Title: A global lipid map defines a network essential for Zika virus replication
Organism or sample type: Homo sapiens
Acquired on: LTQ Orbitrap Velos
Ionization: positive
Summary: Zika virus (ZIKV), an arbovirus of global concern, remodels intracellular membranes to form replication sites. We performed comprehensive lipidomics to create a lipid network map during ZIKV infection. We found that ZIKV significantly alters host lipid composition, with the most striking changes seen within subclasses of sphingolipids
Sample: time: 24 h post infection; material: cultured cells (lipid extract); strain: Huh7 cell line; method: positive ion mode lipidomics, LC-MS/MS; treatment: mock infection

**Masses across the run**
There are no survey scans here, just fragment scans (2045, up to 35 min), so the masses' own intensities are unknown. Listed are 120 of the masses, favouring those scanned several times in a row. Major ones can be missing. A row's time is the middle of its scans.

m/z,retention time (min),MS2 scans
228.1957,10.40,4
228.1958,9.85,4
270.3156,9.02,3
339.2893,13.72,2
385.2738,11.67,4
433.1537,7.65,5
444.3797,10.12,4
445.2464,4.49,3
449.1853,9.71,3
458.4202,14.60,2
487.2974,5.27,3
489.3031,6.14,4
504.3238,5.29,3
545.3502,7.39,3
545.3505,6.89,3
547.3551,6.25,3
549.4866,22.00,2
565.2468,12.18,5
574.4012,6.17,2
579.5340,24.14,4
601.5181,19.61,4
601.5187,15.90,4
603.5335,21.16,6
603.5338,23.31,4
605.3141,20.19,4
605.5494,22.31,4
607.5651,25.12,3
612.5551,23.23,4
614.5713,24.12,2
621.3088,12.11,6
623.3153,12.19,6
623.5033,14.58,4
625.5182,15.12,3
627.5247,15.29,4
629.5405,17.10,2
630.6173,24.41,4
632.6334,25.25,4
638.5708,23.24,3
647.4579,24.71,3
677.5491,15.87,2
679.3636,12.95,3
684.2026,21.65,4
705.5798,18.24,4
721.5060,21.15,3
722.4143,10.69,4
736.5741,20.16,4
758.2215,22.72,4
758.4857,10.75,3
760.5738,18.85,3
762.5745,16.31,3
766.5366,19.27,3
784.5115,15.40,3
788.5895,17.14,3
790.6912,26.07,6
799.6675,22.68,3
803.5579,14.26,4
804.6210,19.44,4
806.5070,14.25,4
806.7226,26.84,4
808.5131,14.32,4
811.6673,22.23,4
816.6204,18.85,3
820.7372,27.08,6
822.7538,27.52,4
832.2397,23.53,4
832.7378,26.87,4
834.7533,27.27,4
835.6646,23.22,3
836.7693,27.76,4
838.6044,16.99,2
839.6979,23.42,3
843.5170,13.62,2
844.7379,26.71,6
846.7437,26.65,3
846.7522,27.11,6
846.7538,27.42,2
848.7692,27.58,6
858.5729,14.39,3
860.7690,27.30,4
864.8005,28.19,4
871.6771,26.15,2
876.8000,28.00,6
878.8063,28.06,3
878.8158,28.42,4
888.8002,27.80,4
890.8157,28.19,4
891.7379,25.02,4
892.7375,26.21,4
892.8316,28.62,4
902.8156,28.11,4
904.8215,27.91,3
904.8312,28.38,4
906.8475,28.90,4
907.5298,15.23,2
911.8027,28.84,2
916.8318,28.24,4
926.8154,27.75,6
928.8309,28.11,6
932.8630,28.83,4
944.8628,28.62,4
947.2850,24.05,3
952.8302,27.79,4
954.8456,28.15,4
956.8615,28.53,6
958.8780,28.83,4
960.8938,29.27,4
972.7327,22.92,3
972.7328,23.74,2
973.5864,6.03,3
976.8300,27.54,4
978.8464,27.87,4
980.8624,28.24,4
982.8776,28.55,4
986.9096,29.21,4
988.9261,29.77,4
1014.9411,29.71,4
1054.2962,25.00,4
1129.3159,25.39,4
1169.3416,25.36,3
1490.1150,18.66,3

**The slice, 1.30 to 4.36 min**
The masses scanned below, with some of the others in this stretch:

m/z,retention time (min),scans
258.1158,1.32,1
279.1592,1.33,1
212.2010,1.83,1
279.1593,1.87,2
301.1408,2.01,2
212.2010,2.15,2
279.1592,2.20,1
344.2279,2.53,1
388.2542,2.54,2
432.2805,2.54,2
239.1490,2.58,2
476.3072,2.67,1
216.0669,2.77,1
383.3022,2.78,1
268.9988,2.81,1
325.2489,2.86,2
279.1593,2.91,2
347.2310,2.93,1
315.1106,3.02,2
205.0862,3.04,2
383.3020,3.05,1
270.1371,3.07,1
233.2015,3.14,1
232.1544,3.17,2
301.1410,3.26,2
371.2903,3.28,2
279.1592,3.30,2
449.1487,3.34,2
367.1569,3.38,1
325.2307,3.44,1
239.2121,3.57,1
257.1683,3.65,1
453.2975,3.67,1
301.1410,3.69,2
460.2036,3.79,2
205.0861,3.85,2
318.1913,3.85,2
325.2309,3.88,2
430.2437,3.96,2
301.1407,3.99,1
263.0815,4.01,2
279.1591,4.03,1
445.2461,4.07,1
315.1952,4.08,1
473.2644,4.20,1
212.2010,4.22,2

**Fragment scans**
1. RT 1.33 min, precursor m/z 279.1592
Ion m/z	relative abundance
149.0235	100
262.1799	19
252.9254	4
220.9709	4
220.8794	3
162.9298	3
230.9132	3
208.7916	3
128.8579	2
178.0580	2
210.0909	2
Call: C16H23O4+; most likely C16H22O4 as [M+H]+. No structure assigned. A better scan would help confirm this.
Peaks: m/z 149.0235 C8H5O3+

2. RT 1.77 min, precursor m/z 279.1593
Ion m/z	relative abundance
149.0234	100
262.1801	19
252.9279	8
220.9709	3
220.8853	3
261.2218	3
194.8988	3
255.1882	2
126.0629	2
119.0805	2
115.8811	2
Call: C16H23O4+; most likely C16H22O4 as [M+H]+. No structure assigned. A better scan would help confirm this.
Peaks: m/z 149.0234 C8H5O3+

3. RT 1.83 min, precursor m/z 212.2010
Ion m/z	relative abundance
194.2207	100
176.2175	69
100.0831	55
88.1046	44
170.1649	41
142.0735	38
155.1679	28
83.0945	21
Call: Ion formula probably C13H26NO+. Much of the strong signal is not assigned to this ion.

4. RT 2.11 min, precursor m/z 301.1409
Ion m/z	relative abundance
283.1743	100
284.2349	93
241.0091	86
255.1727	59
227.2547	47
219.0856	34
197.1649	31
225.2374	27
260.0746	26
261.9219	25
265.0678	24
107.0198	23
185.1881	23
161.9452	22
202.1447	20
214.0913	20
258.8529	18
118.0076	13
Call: The ion is C16H22NaO4+. Another ion of the same compound would help confirm this. Much of the strong signal is not assigned to this ion.

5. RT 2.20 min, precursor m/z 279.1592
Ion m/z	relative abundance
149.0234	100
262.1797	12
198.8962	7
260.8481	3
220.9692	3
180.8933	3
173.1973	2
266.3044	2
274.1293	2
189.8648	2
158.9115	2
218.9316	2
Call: The ion is C16H23O4+. Likely class: Benzene and substituted derivatives. A better scan would help confirm this.
Peaks: m/z 149.0234 C8H5O3+
Possible structures for C16H22O4 [M+H]+ (probability): 0.25 Dibutyl phthalate, CCCCOC(=O)c1ccccc1C(=O)OCCCC; 0.06 Diisobutyl phthalate, CC(C)COC(=O)c1ccccc1C(=O)OCC(C)C; 0.05 Octyl hydrogen phthalate, CCCCCCCCOC(=O)c1ccccc1C(=O)O; 0.64 not listed

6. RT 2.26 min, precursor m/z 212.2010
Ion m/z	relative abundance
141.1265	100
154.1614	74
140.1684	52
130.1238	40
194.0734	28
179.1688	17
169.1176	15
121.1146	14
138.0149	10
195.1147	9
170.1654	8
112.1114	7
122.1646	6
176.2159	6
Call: Ion formula probably C13H26NO+. A better scan would help confirm this. Much of the strong signal is not assigned to this ion.

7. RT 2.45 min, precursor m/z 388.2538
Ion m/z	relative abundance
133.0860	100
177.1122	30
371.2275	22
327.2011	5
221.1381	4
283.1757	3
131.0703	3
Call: C16H34O9, seen as [M+NH4]+; assigned to Octaethylene glycol, OCCOCCOCCOCCOCCOCCOCCOCCO. Likely class: Organooxygen compounds.
Peaks: m/z 133.0860 C6H13O3+ (piece *CCOCCOCCO); m/z 177.1122 C8H17O4+ (piece *CCOCCOCCOCCO); m/z 327.2011 C14H31O8+ (piece *OCCOCCOCCOCCOCCOCCOCCO); m/z 371.2275 C16H35O9+
Possible structures for C16H34O9 [M+NH4]+ (probability): 0.92 Octaethylene glycol, OCCOCCOCCOCCOCCOCCOCCOCCO; 0.08 not listed

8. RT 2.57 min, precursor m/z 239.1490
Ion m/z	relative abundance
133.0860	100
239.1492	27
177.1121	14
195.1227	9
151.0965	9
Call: C10H22O6, seen as [M+H]+; assigned to pentaethylene glycol, OCCOCCOCCOCCOCCO. Likely class: Organooxygen compounds.
Peaks: m/z 133.0860 C6H13O3+ (piece *CCOCCOCCO); m/z 151.0965 C6H15O4+ (piece *OCCOCCOCCO); m/z 177.1121 C8H17O4+ (piece *CCOCCOCCOCCO); m/z 195.1227 C8H19O5+; m/z 239.1492 precursor
Possible structures for C10H22O6 [M+H]+ (probability): 0.93 pentaethylene glycol, OCCOCCOCCOCCOCCO; 0.07 not listed

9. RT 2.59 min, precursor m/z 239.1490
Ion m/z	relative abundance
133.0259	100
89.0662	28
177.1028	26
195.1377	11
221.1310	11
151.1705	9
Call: The ion is C10H23O6+. A better scan would help confirm this. Much of the strong signal is not assigned to this ion.

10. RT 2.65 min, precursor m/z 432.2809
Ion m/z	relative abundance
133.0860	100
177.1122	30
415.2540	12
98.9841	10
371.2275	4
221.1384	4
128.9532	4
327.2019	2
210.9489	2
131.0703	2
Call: C18H38O10, seen as [M+NH4]+; assigned to Nonaethylene glycol, OCCOCCOCCOCCOCCOCCOCCOCCOCCO. Likely class: Organooxygen compounds.
Peaks: m/z 133.0860 C6H13O3+ (piece *CCOCCOCCO); m/z 177.1122 C8H17O4+ (piece *CCOCCOCCOCCO); m/z 415.2540 C18H39O10+
Possible structures for C18H38O10 [M+NH4]+ (probability): 0.91 Nonaethylene glycol, OCCOCCOCCOCCOCCOCCOCCOCCOCCO; 0.09 not listed

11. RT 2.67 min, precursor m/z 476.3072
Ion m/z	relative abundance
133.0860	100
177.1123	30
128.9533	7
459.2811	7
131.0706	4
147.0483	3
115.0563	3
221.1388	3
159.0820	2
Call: Likely decaethylene glycol, OCCOCCOCCOCCOCCOCCOCCOCCOCCOCCO (C20H42O11, [M+NH4]+). Likely class: Organooxygen compounds.
Peaks: m/z 131.0706 C6H11O3+; m/z 133.0860 C6H13O3+ (piece *CCOCCOCCO); m/z 177.1123 C8H17O4+ (piece *CCOCCOCCOCCO); m/z 459.2811 C20H43O11+
Possible structures for C20H42O11 [M+NH4]+ (probability): 0.89 decaethylene glycol, OCCOCCOCCOCCOCCOCCOCCOCCOCCOCCO; 0.11 not listed

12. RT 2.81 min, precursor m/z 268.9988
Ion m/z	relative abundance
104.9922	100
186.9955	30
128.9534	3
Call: Reads as salt cluster ion (C6H9O6Na4+).

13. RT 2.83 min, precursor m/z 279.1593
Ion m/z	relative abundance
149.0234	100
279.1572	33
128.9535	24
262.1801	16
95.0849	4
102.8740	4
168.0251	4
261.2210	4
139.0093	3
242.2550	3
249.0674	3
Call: C16H23O4+; most likely C16H22O4 as [M+H]+. No structure assigned. Likely class: Benzene and substituted derivatives. A better scan would help confirm this.
Peaks: m/z 149.0234 C8H5O3+; m/z 279.1572 precursor
Possible structures for C16H22O4 [M+H]+ (probability): 0.27 Dibutyl phthalate, CCCCOC(=O)c1ccccc1C(=O)OCCCC; 0.05 Diisobutyl phthalate, CC(C)COC(=O)c1ccccc1C(=O)OCC(C)C; 0.05 Octyl hydrogen phthalate, CCCCCCCCOC(=O)c1ccccc1C(=O)O; 0.63 not listed

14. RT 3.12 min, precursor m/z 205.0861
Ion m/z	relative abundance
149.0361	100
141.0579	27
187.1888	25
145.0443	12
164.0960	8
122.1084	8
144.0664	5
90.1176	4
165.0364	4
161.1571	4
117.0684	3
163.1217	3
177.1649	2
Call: Reads as siloxane background ion. A better scan would help confirm this.

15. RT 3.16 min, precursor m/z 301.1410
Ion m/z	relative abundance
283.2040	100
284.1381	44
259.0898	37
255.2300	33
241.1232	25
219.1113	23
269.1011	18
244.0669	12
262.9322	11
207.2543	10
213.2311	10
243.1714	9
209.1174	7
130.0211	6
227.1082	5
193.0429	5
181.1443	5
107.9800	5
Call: The ion is C16H22NaO4+. Another ion of the same compound would help confirm this. Much of the strong signal is not assigned to this ion.

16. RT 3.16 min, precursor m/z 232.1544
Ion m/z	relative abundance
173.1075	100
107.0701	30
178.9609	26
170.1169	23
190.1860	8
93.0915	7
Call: Ion formula probably C11H22NO4+. A better scan would help confirm this.

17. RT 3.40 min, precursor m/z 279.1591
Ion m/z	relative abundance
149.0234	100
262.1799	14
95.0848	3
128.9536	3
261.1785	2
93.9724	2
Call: C16H23O4+; most likely C16H22O4 as [M+H]+. No structure assigned. Likely class: Benzene and substituted derivatives.
Peaks: m/z 149.0234 C8H5O3+

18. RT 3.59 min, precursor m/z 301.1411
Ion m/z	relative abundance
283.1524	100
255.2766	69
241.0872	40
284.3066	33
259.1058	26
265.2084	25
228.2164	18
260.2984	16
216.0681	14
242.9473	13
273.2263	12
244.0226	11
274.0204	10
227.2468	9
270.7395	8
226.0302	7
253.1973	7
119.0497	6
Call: The ion is C16H22NaO4+. Another ion of the same compound would help confirm this. Much of the strong signal is not assigned to this ion.

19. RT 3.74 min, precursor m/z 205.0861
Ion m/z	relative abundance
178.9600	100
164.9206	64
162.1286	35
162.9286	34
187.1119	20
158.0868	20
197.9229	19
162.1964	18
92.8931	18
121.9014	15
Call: Reads as inorganic or metal-containing ion.

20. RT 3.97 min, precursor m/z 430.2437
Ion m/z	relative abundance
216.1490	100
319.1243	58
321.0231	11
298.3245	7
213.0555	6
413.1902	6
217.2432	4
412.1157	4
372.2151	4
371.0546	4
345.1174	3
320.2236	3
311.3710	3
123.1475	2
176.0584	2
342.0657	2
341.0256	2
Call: The ion is C21H36NO8+. A better scan would help confirm this.

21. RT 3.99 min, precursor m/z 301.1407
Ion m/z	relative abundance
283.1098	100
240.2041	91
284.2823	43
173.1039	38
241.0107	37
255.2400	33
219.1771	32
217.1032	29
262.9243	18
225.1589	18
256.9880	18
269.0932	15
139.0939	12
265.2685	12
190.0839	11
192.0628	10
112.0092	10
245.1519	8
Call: The ion is C16H22NaO4+. Another ion of the same compound would help confirm this. Much of the strong signal is not assigned to this ion.

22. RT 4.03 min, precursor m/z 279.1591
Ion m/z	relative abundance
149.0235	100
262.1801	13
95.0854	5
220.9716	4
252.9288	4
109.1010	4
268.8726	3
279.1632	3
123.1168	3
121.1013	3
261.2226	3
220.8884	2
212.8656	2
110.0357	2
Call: C16H23O4+; most likely C16H22O4 as [M+H]+. No structure assigned. Likely class: Benzene and substituted derivatives.
Peaks: m/z 95.0854 C7H11+; m/z 149.0235 C8H5O3+

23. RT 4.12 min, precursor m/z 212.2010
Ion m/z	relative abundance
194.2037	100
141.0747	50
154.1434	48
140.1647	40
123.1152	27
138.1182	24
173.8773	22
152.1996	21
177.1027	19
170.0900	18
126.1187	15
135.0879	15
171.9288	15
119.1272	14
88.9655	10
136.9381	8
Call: Ion formula probably C13H26NO+. A better scan would help confirm this. Much of the strong signal is not assigned to this ion.

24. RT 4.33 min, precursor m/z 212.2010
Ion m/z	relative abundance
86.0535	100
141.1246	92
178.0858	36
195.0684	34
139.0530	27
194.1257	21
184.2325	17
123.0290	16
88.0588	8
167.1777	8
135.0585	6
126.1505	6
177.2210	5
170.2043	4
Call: Ion formula probably C13H26NO+. A better scan would help confirm this. Much of the strong signal is not assigned to this ion.

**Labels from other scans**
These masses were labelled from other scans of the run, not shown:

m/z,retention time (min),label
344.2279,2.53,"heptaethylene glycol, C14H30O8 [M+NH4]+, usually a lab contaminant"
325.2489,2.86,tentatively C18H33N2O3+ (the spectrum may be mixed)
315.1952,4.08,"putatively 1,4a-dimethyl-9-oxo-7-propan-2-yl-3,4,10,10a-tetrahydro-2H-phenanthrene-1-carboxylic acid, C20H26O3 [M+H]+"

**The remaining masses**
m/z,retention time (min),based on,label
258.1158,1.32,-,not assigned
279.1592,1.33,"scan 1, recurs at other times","probably C16H22O4 [M+H]+ (perhaps background, or a peak's tail)"
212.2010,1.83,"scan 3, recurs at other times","tentatively C13H26NO+ (the spectrum may be mixed) (perhaps background, or a peak's tail)"
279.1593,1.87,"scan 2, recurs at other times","probably C16H22O4 [M+H]+ (perhaps background, or a peak's tail)"
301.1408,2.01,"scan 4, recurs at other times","probably C16H22NaO4+ (the spectrum may be mixed) (perhaps background, or a peak's tail)"
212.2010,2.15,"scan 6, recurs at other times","tentatively C13H26NO+ (the spectrum may be mixed) (perhaps background, or a peak's tail)"
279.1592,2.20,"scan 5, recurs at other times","probably C16H23O4+ (perhaps background, or a peak's tail)"
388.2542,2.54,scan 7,"Octaethylene glycol, C16H34O9 [M+NH4]+, usually a lab contaminant"
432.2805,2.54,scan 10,"Nonaethylene glycol, C18H38O10 [M+NH4]+, usually a lab contaminant"
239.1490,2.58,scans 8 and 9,"pentaethylene glycol, C10H22O6 [M+H]+, usually a lab contaminant"
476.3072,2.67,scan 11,"likely decaethylene glycol, C20H42O11 [M+NH4]+, usually a lab contaminant"
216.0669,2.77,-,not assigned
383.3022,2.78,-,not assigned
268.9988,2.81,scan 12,probably a salt cluster ion
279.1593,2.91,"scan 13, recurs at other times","probably C16H22O4 [M+H]+ (perhaps background, or a peak's tail)"
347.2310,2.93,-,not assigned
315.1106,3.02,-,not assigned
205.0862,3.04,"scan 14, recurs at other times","probably a siloxane background ion (perhaps background, or a peak's tail)"
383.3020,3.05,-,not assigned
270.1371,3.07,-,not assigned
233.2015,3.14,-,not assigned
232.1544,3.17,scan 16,tentatively C11H22NO4+
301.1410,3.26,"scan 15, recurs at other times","probably C16H22NaO4+ (the spectrum may be mixed) (perhaps background, or a peak's tail)"
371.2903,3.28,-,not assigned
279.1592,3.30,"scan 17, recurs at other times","probably C16H22O4 [M+H]+ (perhaps background, or a peak's tail)"
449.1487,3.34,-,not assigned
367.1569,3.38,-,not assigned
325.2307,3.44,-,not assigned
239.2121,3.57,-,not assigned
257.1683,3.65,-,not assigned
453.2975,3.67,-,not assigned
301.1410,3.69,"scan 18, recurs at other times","probably C16H22NaO4+ (the spectrum may be mixed) (perhaps background, or a peak's tail)"
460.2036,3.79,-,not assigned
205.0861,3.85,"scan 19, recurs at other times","probably an inorganic or metal-containing ion (perhaps background, or a peak's tail)"
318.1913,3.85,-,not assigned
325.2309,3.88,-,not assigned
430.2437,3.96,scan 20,probably C21H36NO8+
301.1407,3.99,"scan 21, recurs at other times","probably C16H22NaO4+ (the spectrum may be mixed) (perhaps background, or a peak's tail)"
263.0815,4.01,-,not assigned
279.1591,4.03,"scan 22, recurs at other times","probably C16H22O4 [M+H]+ (perhaps background, or a peak's tail)"
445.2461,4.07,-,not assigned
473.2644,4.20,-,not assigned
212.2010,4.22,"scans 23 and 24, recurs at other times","tentatively C13H26NO+ (the spectrum may be mixed) (perhaps background, or a peak's tail)"